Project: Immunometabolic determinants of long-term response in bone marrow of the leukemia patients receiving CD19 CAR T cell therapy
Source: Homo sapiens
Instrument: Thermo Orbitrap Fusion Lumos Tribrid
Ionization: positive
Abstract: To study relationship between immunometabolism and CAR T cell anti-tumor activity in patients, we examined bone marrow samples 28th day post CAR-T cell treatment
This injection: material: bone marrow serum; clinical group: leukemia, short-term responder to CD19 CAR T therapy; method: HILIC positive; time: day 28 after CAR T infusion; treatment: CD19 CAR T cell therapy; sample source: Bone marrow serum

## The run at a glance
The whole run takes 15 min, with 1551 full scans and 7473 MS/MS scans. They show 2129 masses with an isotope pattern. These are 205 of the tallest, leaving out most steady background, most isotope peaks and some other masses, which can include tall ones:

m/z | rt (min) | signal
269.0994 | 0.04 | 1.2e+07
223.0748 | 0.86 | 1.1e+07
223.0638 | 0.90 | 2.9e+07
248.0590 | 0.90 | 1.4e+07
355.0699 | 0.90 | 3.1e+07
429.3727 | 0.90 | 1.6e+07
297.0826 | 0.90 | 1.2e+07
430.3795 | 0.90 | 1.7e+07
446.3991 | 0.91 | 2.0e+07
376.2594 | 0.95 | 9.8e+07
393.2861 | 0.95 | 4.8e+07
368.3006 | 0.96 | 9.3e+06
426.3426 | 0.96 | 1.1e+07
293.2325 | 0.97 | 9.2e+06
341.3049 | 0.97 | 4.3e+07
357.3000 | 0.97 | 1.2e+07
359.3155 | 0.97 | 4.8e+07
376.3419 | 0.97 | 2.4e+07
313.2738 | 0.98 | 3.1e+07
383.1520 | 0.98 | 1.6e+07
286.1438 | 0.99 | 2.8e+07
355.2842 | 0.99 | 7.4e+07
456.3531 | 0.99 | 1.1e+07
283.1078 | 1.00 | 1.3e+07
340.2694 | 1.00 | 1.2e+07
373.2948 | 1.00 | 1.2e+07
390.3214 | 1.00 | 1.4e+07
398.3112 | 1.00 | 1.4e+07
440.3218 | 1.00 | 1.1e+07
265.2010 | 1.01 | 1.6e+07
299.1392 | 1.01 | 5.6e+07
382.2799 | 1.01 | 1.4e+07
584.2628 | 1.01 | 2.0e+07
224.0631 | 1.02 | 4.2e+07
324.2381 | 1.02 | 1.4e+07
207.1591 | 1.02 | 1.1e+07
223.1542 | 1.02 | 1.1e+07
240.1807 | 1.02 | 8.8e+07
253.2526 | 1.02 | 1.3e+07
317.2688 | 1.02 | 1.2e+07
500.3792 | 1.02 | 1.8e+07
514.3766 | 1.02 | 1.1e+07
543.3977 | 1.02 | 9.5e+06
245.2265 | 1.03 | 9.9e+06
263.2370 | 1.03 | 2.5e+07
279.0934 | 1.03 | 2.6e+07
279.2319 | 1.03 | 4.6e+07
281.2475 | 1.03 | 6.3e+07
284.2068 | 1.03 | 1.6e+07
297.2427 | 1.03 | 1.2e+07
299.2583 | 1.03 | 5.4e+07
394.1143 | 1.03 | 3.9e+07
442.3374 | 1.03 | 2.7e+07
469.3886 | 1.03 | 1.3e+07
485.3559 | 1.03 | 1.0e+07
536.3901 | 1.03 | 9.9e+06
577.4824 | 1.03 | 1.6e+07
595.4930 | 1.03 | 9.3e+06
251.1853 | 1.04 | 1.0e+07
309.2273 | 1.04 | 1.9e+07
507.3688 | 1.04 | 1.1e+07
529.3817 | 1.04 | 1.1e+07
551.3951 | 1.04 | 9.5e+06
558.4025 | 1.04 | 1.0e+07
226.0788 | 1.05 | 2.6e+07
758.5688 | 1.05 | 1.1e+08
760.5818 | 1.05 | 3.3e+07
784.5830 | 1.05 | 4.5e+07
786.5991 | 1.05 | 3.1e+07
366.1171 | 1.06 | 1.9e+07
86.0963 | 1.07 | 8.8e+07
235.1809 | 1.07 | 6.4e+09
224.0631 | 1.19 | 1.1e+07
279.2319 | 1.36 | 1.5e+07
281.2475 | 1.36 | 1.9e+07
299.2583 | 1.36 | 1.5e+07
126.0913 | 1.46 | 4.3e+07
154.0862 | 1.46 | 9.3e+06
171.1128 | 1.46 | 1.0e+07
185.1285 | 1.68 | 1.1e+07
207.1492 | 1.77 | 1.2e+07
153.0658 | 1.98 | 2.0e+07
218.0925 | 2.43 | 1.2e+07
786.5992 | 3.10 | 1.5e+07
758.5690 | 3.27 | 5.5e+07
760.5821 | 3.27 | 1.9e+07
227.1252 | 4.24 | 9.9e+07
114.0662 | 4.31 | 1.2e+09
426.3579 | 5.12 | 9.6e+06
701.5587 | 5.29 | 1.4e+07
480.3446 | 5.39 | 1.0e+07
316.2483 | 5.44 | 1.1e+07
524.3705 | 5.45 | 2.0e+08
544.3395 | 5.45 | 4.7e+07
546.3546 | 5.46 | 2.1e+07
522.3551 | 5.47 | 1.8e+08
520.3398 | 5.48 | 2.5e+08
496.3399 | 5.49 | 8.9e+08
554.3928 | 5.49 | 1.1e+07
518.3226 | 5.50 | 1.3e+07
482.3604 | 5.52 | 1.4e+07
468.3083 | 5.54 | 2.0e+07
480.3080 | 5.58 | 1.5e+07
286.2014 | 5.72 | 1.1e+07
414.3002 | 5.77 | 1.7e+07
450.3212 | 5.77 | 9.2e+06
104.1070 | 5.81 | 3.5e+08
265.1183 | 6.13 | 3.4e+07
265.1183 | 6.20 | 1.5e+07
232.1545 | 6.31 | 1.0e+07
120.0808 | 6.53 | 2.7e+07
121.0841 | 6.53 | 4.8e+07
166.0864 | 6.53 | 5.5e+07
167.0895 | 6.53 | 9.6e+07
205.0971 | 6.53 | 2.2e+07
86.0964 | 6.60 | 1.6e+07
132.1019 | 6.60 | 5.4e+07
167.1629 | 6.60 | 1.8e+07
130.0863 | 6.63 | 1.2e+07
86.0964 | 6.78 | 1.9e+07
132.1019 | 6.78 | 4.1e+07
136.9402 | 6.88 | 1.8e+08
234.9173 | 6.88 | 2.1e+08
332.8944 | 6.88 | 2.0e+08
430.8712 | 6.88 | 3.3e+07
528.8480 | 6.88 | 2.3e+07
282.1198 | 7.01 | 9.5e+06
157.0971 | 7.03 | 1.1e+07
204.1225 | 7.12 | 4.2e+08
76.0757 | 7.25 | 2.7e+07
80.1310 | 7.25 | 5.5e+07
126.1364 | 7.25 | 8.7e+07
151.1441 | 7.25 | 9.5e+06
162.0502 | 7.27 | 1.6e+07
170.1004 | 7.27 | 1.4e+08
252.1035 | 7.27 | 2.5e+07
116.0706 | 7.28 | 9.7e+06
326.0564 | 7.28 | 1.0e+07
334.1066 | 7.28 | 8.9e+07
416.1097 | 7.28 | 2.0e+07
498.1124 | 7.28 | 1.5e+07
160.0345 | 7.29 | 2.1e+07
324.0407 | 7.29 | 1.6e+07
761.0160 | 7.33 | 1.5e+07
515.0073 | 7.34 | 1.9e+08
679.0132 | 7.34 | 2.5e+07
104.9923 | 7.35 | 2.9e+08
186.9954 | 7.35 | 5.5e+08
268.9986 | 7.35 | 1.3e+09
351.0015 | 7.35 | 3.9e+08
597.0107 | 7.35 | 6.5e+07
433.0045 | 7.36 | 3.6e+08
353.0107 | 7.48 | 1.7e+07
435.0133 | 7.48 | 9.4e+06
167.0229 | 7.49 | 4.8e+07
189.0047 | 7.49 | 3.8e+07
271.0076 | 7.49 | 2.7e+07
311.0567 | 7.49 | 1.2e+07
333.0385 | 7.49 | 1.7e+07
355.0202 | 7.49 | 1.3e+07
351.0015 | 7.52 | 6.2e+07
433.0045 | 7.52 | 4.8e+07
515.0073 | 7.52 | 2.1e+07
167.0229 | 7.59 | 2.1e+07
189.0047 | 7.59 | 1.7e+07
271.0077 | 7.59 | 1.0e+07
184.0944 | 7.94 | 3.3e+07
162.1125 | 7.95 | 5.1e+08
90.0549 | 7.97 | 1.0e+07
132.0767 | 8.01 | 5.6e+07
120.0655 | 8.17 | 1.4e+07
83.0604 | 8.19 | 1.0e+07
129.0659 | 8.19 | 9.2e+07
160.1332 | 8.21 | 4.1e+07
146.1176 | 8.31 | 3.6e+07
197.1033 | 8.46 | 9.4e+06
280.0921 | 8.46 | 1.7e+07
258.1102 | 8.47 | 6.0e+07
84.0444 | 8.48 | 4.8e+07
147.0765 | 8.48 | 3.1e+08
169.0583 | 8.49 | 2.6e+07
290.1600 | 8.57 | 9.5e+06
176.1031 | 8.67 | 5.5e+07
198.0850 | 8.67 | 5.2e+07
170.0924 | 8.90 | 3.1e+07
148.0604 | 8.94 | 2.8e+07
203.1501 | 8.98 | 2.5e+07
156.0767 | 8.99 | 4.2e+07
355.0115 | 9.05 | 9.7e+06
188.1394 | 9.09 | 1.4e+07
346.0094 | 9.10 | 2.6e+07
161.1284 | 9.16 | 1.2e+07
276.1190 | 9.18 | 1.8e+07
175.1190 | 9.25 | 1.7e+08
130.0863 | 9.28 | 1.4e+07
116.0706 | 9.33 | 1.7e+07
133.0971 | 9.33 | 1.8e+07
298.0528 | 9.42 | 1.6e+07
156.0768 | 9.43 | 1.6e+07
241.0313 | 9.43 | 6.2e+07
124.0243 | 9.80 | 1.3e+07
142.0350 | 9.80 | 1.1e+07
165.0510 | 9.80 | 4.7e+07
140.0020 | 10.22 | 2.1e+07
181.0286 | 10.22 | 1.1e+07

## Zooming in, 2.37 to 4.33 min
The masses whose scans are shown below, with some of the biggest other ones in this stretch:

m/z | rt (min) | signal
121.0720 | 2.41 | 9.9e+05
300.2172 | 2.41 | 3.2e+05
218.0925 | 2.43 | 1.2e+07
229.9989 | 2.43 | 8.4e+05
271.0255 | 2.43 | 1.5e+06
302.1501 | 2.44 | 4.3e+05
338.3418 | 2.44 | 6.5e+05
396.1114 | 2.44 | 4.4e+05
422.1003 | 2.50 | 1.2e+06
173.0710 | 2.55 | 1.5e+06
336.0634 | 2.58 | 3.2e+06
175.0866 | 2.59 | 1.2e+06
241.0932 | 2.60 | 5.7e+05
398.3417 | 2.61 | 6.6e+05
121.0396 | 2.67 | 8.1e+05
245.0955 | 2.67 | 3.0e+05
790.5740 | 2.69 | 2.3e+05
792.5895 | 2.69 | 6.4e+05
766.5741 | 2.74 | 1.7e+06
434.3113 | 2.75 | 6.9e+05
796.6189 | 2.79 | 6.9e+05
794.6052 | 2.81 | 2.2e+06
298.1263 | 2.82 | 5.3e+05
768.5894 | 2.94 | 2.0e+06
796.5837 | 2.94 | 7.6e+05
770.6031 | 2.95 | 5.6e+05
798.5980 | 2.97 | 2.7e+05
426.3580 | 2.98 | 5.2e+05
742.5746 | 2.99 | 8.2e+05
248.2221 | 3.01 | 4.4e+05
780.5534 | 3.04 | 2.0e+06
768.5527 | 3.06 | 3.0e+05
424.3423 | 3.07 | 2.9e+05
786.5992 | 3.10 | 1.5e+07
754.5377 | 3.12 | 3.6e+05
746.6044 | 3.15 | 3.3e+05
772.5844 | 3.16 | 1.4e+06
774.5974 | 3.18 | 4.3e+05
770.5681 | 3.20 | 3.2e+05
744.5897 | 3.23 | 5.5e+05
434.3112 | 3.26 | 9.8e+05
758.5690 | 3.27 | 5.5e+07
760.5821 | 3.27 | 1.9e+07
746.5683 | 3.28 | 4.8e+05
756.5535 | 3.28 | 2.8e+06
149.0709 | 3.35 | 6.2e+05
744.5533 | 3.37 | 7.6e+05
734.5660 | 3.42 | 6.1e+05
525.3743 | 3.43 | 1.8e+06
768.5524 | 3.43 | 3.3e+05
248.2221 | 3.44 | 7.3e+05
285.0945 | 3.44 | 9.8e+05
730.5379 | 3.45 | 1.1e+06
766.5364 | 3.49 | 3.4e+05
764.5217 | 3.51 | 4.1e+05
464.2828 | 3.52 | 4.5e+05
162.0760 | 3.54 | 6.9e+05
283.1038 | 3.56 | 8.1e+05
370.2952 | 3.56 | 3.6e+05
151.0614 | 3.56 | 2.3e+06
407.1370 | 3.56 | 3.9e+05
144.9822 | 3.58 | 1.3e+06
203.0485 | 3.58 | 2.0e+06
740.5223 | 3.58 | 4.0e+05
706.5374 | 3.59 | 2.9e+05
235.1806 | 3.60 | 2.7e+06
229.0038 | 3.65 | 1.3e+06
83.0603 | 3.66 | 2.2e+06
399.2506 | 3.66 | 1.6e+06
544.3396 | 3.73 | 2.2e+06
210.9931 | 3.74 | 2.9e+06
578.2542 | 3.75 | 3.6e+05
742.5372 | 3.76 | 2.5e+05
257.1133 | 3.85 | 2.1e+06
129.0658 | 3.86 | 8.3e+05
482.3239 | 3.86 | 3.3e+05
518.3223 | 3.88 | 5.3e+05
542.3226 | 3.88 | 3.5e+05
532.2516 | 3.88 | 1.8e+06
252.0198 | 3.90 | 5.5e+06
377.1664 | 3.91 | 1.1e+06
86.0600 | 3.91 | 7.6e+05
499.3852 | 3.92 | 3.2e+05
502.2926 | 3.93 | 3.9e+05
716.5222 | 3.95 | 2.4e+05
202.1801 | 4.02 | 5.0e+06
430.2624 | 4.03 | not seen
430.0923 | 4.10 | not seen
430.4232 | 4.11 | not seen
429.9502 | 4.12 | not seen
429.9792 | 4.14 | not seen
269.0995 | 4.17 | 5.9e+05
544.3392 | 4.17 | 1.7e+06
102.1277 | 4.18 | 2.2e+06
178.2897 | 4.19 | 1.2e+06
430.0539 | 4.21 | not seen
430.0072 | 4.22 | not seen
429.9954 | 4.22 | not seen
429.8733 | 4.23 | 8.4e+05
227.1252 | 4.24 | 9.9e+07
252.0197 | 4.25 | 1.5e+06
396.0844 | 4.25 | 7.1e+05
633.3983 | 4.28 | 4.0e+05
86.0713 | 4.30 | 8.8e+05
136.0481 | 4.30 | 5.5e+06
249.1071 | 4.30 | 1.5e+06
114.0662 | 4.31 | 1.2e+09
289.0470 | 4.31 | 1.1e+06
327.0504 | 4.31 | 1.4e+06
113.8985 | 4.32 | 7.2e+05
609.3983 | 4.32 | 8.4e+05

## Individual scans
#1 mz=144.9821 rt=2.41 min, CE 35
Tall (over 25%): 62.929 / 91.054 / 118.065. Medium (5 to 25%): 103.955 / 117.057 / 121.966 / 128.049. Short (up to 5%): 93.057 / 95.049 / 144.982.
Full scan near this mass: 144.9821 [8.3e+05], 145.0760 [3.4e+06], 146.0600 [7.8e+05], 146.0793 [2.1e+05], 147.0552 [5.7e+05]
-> No confident match or formula. The spectrum may be mixed.

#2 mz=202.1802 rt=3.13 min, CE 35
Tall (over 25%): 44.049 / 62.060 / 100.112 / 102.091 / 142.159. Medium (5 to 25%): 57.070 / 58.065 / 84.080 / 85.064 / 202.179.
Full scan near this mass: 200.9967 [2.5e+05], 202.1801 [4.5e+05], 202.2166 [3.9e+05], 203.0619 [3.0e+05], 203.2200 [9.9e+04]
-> Level 3: C11H23NO2 | [M+H]+ | 4-Hydroxy-1-(2-hydroxyethyl)-2,2,6,6-tetramethylpiperidine or isomer | C1(C)(C)CC(O)CC(C)(C)N1CCO.
Assigned peaks:
202.179 C11H24NO2+ (precursor)
102.091 C5H12NO+
85.064 C5H9O+
84.080 C5H10N+
62.060 C2H8NO+
58.065 C3H8N+
57.070 C4H9+
44.049 C2H6N+

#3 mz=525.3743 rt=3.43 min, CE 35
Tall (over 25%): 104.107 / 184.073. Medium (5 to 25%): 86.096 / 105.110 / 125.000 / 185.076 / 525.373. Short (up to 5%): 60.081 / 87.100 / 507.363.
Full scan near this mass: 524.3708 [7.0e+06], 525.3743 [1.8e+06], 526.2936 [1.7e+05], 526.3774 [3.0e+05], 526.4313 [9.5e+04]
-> Ion formula C26H55NO7P+; adduct and structure open. Class: Glycerophospholipids. The selected precursor is its M+1 isotope peak.

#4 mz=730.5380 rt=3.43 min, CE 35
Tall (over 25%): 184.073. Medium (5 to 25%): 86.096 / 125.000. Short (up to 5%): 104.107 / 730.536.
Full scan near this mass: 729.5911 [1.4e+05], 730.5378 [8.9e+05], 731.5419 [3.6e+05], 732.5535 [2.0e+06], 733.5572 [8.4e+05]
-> Ion formula C40H77NO8P+; adduct and structure open. Class: Glycerophospholipids.
Assigned peaks:
730.536 C40H77NO8P+ (precursor)
184.073 C5H15NO4P+
125.000 C2H6O4P+
86.096 C5H12N+

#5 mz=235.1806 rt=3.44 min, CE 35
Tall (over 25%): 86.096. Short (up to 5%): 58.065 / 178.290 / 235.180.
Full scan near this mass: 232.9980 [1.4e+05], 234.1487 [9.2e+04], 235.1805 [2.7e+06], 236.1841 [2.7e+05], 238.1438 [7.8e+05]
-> Likely formula C14H22N2O ([M+H]+, ion C14H23N2O+).
Assigned peaks:
235.180 C14H23N2O+ (precursor)
86.096 C5H12N+
58.065 C3H8N+

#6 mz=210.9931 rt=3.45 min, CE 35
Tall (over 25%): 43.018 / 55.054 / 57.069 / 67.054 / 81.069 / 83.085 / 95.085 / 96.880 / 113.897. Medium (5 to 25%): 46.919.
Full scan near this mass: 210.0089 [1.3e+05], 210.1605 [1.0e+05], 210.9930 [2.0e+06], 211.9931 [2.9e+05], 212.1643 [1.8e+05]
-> No confident match or formula.

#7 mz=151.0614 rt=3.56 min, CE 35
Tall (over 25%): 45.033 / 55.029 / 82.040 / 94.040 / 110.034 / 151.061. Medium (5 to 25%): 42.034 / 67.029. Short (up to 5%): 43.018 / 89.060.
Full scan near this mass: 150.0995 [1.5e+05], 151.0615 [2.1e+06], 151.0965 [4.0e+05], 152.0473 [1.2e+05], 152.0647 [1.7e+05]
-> Ion formula C6H7N4O+; adduct and structure open.
Assigned peaks:
151.061 C6H7N4O+ (precursor)
110.034 C4H4N3O+ loss of C2H3N
94.040 C4H4N3+ loss of C2H3NO
82.040 C3H4N3+ loss of C3H3NO
67.029 C3H3N2+ loss of C3H4N2O
55.029 C2H3N2+ loss of C4H4N2O
45.033 C2H5O+
42.034 C2H4N+

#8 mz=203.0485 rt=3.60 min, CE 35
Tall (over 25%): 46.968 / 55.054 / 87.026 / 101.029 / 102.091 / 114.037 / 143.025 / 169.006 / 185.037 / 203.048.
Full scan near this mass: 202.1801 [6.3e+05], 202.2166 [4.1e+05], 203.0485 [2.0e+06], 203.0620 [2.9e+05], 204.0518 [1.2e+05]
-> Likely formula C7H10N2O3S ([M+H]+, ion C7H11N2O3S+).
Assigned peaks:
203.048 C7H11N2O3S+ (precursor)
185.037 C7H9N2O2S+ loss of H2O
169.006 C6H5N2O2S+
114.037 C5H8NS+ loss of C2H3NO3
87.026 C4H7S+
55.054 C4H7+

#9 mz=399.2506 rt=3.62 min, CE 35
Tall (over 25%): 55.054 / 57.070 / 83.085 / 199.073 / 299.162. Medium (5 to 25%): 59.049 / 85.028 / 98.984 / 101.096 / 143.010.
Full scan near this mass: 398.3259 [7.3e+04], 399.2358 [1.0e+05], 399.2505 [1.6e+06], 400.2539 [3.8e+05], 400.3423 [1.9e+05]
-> Tentatively Tri(butoxyethyl)phosphate, CCCCOCCOP(=O)(OCCOCCCC)OCCOCCCC (C18H39O7P, [M+H]+). Class: Organic phosphoric acids and derivatives.
Possible structures for C18H39O7P [M+H]+ (probability):
Tri(butoxyethyl)phosphate, CCCCOCCOP(=O)(OCCOCCCC)OCCOCCCC 0.54
not listed 0.46
Assigned peaks:
199.073 C6H16O5P+
143.010 C2H8O5P+
101.096 C6H13O+
98.984 H4O4P+
85.028 C4H5O2+
83.085 C6H11+
59.049 C3H7O+
57.070 C4H9+
55.054 C4H7+

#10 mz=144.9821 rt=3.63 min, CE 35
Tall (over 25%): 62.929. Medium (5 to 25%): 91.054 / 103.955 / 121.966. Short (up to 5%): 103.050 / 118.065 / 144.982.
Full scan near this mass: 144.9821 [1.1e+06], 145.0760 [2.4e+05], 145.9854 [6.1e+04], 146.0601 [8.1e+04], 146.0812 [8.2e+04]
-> Likely inorganic or metal-containing ion.

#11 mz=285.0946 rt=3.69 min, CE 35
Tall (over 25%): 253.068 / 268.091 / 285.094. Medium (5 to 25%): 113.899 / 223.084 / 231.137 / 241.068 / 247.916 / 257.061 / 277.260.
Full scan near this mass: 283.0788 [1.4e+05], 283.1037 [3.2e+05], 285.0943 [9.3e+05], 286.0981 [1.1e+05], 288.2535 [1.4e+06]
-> Formula candidates: C17H17O2S+, score 0.38; C11H18NaO7+, score 0.38. Mass differences fit CH4O to 253.068.

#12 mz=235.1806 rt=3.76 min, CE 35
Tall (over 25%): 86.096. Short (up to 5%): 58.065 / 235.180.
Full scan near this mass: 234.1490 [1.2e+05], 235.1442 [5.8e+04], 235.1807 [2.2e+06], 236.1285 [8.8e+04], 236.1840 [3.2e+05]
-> Likely formula C14H22N2O ([M+H]+, ion C14H23N2O+).
Assigned peaks:
235.180 C14H23N2O+ (precursor)
86.096 C5H12N+
58.065 C3H8N+

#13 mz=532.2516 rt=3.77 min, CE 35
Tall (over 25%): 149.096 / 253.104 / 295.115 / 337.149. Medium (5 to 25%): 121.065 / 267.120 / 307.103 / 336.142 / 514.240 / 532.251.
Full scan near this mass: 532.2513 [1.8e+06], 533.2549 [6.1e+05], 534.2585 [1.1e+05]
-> Mass differences fit H2O to 514.240. Fragments with one fitting formula: 149.096 C10H13O+, 121.065 C8H9O+.

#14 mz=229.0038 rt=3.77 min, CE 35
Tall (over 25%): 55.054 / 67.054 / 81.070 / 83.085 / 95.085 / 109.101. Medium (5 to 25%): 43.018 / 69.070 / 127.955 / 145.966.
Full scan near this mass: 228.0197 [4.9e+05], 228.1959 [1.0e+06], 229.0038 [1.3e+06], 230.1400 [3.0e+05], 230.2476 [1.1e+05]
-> No annotation.

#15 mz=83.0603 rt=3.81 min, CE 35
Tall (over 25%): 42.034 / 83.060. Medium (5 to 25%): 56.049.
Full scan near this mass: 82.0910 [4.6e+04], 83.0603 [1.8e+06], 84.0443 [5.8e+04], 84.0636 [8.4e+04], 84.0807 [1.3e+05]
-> Ion formula C4H7N2+; adduct and structure open.
Assigned peaks:
83.060 C4H7N2+ (precursor)
56.049 C3H6N+ loss of HCN
42.034 C2H4N+ loss of C2H3N

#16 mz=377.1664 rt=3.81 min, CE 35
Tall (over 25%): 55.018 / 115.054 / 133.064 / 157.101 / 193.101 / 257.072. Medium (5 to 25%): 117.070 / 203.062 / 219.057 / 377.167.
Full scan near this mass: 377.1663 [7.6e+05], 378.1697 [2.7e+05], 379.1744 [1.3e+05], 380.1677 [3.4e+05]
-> Best ion formula, uncertain: C24H26O2P+.

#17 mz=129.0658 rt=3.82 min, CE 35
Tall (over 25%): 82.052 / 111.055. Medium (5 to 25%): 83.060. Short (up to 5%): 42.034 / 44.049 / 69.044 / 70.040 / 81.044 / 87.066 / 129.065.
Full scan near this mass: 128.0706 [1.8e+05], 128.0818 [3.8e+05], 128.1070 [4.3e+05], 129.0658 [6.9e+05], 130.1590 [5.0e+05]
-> Likely formula C5H8N2O2 ([M+H]+, ion C5H9N2O2+).
Possible structures for C5H8N2O2 [M+H]+ (probability):
2-(1H-imidazol-5-yl)ethane-1,1-diol, OC(O)Cc1cnc[nH]1 0.36
2-(1H-imidazol-2-yl)ethane-1,1-diol, OC(O)Cc1ncc[nH]1 0.12
1-(1H-imidazol-2-yl)ethane-1,2-diol, OCC(O)c1ncc[nH]1 0.06
not listed 0.46
Assigned peaks:
129.065 C5H9N2O2+ (precursor)
111.055 C5H7N2O+ loss of H2O
83.060 C4H7N2+ loss of CH2O2

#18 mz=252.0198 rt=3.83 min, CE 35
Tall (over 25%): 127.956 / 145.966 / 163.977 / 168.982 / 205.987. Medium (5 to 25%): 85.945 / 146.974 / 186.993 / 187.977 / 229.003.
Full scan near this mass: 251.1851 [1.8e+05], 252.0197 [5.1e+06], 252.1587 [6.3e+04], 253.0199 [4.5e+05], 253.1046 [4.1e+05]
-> Likely inorganic or metal-containing ion.

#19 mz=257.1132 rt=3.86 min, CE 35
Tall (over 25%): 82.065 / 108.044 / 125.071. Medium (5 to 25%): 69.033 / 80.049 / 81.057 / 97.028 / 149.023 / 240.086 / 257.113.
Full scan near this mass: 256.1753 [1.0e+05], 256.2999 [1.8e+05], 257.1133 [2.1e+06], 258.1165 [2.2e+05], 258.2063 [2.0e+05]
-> Tentatively 1-(beta-Ribofuranosyl)-1,4-dihydronicotinamide, NC(=O)C1=CN(C2OC(CO)C(O)C2O)C=CC1 (C11H16N2O5, [M+H]+).
Possible structures for C11H16N2O5 [M+H]+ (probability):
1-(beta-Ribofuranosyl)-1,4-dihydronicotinamide, NC(=O)C1=CN(C2OC(CO)C(O)C2O)C=CC1 0.52
not listed 0.48
Assigned peaks:
257.113 C11H17N2O5+ (precursor)
240.086 C11H14NO5+ loss of NH3
149.023 C8H5O3+
125.071 C6H9N2O+
108.044 C6H6NO+
97.028 C5H5O2+
82.065 C5H8N+
80.049 C5H6N+
69.033 C4H5O+

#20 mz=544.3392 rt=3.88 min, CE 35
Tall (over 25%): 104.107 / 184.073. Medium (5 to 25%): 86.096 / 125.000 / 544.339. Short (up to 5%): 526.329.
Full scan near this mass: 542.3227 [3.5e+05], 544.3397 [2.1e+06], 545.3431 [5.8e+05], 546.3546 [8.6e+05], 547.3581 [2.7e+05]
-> Tentatively the lipid LPC 20:4 (C28H50NO7P, [M+H]+).
Assigned peaks:
544.339 C28H51NO7P+ (precursor)
184.073 C5H15NO4P+
125.000 C2H6O4P+
104.107 C5H14NO+
86.096 C5H12N+

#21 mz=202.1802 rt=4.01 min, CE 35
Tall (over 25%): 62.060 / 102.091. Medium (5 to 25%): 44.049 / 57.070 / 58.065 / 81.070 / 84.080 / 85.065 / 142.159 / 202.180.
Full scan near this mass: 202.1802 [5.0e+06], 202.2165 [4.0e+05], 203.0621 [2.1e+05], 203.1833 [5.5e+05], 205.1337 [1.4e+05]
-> Putatively 4-Hydroxy-1-(2-hydroxyethyl)-2,2,6,6-tetramethylpiperidine (C11H23NO2, [M+H]+): CC1(C)CC(O)CC(C)(C)N1CCO.
Assigned peaks:
202.180 C11H24NO2+ (precursor)
102.091 C5H12NO+
85.065 C5H9O+
84.080 C5H10N+ tetrahydropyridinium (piperidine type)
81.070 C6H9+
62.060 C2H8NO+
58.065 C3H8N+
57.070 C4H9+
44.049 C2H6N+

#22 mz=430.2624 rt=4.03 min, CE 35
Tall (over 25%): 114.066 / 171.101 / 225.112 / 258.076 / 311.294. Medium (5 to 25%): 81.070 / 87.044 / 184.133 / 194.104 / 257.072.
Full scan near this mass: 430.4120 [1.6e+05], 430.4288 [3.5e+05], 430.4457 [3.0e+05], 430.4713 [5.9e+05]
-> Fragments with one fitting formula: 171.101 C9H15O3+, 114.066 C4H8N3O+, 87.044 C4H7O2+, 81.070 C6H9+.

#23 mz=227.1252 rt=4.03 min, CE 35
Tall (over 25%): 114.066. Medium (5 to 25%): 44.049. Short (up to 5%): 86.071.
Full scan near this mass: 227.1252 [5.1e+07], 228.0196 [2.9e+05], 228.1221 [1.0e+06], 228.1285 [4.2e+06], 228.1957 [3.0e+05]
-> Ion formula C8H15N6O2+; adduct and structure open.
Assigned peaks:
114.066 C4H8N3O+
44.049 C2H6N+

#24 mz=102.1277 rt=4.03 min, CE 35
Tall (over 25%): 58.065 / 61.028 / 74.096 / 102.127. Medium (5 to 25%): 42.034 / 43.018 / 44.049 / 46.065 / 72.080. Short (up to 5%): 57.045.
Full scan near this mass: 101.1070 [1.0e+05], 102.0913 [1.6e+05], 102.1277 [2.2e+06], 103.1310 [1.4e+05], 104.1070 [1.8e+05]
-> Likely formula C6H15N ([M+H]+, ion C6H16N+). Class: Organonitrogen compounds.
Possible structures for C6H15N [M+H]+ (probability):
Triethylamine, CCN(CC)CC 0.62
not listed 0.38
Assigned peaks:
102.127 C6H16N+ (precursor)
74.096 C4H12N+ loss of C2H4
72.080 C4H10N+ loss of C2H6
58.065 C3H8N+ loss of C3H8
46.065 C2H8N+ loss of C4H8
44.049 C2H6N+ loss of C4H10

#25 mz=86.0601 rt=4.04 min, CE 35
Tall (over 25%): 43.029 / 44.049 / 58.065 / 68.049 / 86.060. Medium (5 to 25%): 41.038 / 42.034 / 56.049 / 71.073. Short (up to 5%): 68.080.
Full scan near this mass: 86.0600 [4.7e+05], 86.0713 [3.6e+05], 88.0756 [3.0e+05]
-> Likely formula C4H7NO ([M+H]+, ion C4H8NO+).
Assigned peaks:
86.060 C4H8NO+ (precursor)
68.049 C4H6N+ loss of H2O
58.065 C3H8N+ loss of CO
56.049 C3H6N+ loss of CH2O
44.049 C2H6N+ loss of C2H2O
42.034 C2H4N+ loss of C2H4O
41.038 C3H5+ loss of CH3NO

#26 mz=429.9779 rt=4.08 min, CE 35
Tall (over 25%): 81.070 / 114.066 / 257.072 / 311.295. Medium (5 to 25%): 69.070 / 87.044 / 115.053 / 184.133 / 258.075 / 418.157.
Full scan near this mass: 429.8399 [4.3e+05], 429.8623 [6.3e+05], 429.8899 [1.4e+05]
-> Fragments with one fitting formula: 115.053 C9H7+, 114.066 C4H8N3O+, 87.044 C4H7O2+, 81.070 C6H9+, 69.070 C5H9+.

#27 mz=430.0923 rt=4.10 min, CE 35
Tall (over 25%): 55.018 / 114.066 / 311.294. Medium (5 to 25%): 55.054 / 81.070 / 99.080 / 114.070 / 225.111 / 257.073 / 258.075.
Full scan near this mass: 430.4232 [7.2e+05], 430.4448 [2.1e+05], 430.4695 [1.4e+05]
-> Fragments with one fitting formula: 114.066 C4H8N3O+, 99.080 C6H11O+, 81.070 C6H9+, 55.054 C4H7+, 55.018 C3H3O+.

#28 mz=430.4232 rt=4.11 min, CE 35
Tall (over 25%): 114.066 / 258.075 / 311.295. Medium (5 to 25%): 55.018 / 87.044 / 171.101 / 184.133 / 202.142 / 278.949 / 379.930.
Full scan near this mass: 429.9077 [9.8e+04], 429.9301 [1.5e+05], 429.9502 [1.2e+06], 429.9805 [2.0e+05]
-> Fragments with one fitting formula: 171.101 C9H15O3+, 114.066 C4H8N3O+, 87.044 C4H7O2+, 55.018 C3H3O+.

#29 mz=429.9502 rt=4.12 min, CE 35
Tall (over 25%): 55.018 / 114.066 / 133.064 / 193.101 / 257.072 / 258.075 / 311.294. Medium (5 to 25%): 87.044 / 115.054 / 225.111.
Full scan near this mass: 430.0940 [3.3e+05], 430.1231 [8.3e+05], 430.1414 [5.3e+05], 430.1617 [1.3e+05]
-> Fragments with one fitting formula: 115.054 C9H7+, 114.066 C4H8N3O+, 87.044 C4H7O2+, 55.018 C3H3O+.

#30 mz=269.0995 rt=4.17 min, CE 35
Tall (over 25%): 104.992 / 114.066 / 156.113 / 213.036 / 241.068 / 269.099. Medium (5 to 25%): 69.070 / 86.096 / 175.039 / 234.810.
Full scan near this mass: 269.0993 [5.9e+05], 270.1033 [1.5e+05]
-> Mass differences fit C2H4 to 241.068, C4H8 to 213.036. Fragments with one fitting formula: 156.113 C7H14N3O+, 114.066 C4H8N3O+, 86.096 C5H12N+, 69.070 C5H9+.

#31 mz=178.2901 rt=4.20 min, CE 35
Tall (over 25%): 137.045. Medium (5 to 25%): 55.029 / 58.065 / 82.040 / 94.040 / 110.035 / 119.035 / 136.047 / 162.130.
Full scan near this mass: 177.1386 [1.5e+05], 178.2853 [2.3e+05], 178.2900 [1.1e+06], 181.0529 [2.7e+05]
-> Unassigned.

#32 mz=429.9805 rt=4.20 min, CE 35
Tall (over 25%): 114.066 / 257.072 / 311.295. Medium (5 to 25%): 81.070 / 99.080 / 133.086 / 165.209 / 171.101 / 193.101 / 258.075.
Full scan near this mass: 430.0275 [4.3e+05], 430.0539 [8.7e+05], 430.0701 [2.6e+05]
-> Fragments with one fitting formula: 171.101 C9H15O3+, 114.066 C4H8N3O+, 99.080 C6H11O+, 81.070 C6H9+.

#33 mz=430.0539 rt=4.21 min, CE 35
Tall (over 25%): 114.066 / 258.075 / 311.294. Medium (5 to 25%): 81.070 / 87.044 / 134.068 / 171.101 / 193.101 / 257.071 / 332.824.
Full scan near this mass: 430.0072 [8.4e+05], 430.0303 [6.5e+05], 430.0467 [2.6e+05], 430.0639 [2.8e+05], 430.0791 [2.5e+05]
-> Fragments with one fitting formula: 171.101 C9H15O3+, 114.066 C4H8N3O+, 87.044 C4H7O2+, 81.070 C6H9+.

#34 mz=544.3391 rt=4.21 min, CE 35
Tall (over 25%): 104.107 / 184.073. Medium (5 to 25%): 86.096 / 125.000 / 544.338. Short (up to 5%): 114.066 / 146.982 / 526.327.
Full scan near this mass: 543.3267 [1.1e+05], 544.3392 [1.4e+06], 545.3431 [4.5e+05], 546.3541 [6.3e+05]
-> Tentatively the lipid LPC 20:4 (C28H50NO7P, [M+H]+).
Assigned peaks:
544.338 C28H51NO7P+ (precursor)
184.073 C5H15NO4P+
125.000 C2H6O4P+
104.107 C5H14NO+
86.096 C5H12N+

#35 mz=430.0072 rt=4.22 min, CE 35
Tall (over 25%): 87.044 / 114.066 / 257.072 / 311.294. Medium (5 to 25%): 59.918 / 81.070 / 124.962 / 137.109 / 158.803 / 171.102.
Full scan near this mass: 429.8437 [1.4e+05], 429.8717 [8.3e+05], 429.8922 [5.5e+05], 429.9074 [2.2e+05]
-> Fragments with one fitting formula: 114.066 C4H8N3O+, 87.044 C4H7O2+, 81.070 C6H9+.

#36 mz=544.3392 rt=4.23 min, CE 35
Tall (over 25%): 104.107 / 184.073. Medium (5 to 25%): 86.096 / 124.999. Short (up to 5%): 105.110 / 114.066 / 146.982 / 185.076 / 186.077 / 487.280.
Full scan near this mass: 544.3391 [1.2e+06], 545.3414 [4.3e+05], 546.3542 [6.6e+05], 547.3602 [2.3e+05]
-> Tentatively the lipid LPC 20:4 (C28H50NO7P, [M+H]+).
Assigned peaks:
184.073 C5H15NO4P+
124.999 C2H6O4P+
104.107 C5H14NO+
86.096 C5H12N+

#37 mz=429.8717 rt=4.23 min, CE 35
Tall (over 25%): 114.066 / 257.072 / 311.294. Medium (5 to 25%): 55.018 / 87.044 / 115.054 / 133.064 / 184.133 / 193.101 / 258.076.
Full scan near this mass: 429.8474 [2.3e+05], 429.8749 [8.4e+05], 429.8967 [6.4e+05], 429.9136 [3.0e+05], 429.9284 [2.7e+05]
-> Fragments with one fitting formula: 115.054 C9H7+, 114.066 C4H8N3O+, 87.044 C4H7O2+, 55.018 C3H3O+. The spectrum may be mixed.

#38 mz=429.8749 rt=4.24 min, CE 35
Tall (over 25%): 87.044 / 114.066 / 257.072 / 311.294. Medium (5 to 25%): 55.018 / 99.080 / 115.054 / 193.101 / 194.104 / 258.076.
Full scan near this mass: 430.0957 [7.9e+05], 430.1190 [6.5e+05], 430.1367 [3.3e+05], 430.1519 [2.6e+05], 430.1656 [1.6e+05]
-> Fragments with one fitting formula: 115.054 C9H7+, 114.066 C4H8N3O+, 99.080 C6H11O+, 87.044 C4H7O2+, 55.018 C3H3O+.

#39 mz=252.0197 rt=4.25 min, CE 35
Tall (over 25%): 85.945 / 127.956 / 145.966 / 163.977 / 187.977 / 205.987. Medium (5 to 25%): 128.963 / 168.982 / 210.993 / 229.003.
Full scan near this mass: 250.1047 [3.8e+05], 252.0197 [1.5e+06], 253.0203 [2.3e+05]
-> Likely inorganic or metal-containing ion.

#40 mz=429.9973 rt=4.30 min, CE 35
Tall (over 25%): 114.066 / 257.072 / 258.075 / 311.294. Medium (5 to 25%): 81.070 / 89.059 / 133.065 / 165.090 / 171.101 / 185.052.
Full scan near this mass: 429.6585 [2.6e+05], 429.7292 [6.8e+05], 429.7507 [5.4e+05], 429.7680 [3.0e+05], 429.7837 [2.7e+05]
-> Fragments with one fitting formula: 171.101 C9H15O3+, 114.066 C4H8N3O+, 89.059 C4H9O2+, 81.070 C6H9+.

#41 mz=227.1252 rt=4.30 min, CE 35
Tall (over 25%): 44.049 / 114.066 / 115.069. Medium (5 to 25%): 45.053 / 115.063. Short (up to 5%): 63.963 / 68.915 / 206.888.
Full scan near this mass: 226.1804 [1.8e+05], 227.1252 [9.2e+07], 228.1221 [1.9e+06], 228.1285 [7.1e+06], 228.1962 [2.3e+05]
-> Best ion formula, uncertain: C8H15N6O2+.
Assigned peaks:
114.066 C4H8N3O+
44.049 C2H6N+

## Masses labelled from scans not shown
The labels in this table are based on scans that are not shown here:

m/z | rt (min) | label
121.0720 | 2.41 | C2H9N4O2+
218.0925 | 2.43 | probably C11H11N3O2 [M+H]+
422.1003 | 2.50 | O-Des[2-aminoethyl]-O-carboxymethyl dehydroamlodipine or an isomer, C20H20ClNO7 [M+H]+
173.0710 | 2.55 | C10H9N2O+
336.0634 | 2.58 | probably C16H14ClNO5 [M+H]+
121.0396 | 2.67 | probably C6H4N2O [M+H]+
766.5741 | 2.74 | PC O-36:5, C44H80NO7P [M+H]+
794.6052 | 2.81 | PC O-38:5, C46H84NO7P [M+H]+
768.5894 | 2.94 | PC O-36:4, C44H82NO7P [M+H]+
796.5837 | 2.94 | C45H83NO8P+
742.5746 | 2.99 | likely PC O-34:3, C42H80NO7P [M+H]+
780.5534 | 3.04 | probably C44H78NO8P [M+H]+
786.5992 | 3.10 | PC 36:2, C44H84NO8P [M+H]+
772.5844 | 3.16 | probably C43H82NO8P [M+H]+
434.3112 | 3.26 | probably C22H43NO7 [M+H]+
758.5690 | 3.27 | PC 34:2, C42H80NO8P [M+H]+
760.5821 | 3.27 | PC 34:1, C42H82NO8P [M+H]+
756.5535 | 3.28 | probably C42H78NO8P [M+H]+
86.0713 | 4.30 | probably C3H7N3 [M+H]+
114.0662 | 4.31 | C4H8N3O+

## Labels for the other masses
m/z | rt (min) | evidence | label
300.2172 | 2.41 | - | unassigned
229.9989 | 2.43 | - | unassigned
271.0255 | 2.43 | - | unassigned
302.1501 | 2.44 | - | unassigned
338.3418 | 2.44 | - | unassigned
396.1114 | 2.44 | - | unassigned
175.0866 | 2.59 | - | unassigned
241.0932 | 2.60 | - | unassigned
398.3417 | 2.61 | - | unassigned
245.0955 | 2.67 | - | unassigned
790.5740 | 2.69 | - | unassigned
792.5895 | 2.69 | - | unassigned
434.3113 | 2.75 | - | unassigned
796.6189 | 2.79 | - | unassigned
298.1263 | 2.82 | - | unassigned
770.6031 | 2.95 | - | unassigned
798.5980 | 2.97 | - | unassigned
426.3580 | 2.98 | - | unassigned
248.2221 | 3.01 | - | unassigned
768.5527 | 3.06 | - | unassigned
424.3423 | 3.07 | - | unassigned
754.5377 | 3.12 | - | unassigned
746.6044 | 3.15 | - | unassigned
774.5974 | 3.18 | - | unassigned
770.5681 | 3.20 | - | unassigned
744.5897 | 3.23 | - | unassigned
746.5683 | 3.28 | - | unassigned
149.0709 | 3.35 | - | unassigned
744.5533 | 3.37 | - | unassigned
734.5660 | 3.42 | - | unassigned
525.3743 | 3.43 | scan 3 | perhaps an isotope peak of C26H55NO7P+
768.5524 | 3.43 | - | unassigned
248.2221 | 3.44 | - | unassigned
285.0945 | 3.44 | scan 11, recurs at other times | unassigned (perhaps background, or a peak's tail)
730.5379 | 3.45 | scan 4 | C40H77NO8P+
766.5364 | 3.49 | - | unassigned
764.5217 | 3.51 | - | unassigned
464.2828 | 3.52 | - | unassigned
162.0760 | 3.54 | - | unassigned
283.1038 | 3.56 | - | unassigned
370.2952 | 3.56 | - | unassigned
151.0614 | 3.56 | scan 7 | C6H7N4O+
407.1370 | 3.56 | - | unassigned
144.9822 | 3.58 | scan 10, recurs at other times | probably an inorganic or metal-containing ion (perhaps background, or a peak's tail)
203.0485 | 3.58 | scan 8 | probably C7H10N2O3S [M+H]+
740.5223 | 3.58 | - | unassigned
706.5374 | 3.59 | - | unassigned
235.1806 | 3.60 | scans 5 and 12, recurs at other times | probably C14H22N2O [M+H]+ (perhaps background, or a peak's tail)
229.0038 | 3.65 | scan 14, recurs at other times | unassigned (perhaps background, or a peak's tail)
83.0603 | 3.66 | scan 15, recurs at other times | C4H7N2+ (perhaps background, or a peak's tail)
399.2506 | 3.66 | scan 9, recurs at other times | tentatively Tri(butoxyethyl)phosphate, C18H39O7P [M+H]+, usually a lab contaminant (perhaps background, or a peak's tail)
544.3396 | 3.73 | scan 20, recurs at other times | tentatively LPC 20:4, C28H50NO7P [M+H]+ (perhaps background, or a peak's tail)
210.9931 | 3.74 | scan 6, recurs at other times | unassigned (perhaps background, or a peak's tail)
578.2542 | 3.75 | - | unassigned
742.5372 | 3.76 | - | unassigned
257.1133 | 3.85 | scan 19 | tentatively 1-(beta-Ribofuranosyl)-1,4-dihydronicotinamide, C11H16N2O5 [M+H]+
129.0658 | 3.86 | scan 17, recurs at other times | probably C5H8N2O2 [M+H]+ (perhaps background, or a peak's tail)
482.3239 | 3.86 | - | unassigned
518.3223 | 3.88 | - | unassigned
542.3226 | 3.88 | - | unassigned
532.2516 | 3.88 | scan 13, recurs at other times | unassigned (perhaps background, or a peak's tail)
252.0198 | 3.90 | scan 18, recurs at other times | probably an inorganic or metal-containing ion (perhaps background, or a peak's tail)
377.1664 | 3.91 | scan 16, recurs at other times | tentatively C24H26O2P+ (perhaps background, or a peak's tail)
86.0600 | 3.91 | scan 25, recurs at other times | probably C4H7NO [M+H]+ (perhaps background, or a peak's tail)
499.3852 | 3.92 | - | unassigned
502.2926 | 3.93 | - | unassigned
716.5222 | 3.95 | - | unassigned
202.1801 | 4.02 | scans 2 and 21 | putatively 4-Hydroxy-1-(2-hydroxyethyl)-2,2,6,6-tetramethylpiperidine, C11H23NO2 [M+H]+, usually a lab contaminant
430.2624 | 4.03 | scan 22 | unassigned
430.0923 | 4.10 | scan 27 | unassigned
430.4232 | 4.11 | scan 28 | unassigned
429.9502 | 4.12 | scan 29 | unassigned
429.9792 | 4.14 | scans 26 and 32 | unassigned
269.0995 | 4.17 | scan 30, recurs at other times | unassigned (perhaps background, or a peak's tail)
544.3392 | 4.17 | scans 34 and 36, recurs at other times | tentatively LPC 20:4, C28H50NO7P [M+H]+ (perhaps background, or a peak's tail)
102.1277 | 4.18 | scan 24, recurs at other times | probably C6H15N [M+H]+ (perhaps background, or a peak's tail)
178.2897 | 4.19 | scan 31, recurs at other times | unassigned (perhaps background, or a peak's tail)
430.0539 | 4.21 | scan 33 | unassigned
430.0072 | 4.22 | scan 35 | unassigned
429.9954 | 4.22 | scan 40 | unassigned
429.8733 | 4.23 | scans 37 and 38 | unassigned
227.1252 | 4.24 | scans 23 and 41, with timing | probably [2M+H]+ of the molecule that gives 114.0662 (C4H7N3O)
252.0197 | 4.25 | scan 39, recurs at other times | probably an inorganic or metal-containing ion (perhaps background, or a peak's tail)
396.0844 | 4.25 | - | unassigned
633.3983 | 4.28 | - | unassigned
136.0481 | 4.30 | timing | probably [M+Na]+ of the molecule that gives 114.0662 (C4H7N3O)
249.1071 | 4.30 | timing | probably [2M+Na]+ of the molecule that gives 114.0662 (C4H7N3O)
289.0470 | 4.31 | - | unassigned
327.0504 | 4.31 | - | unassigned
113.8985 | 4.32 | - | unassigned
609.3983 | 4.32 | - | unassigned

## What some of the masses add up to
- At 4.31 min, 4 masses probably come from one molecule, C4H7N3O: 114.0662 [M+H]+, 136.0481 [M+Na]+, 227.1252 [2M+H]+ and 249.1071 [2M+Na]+.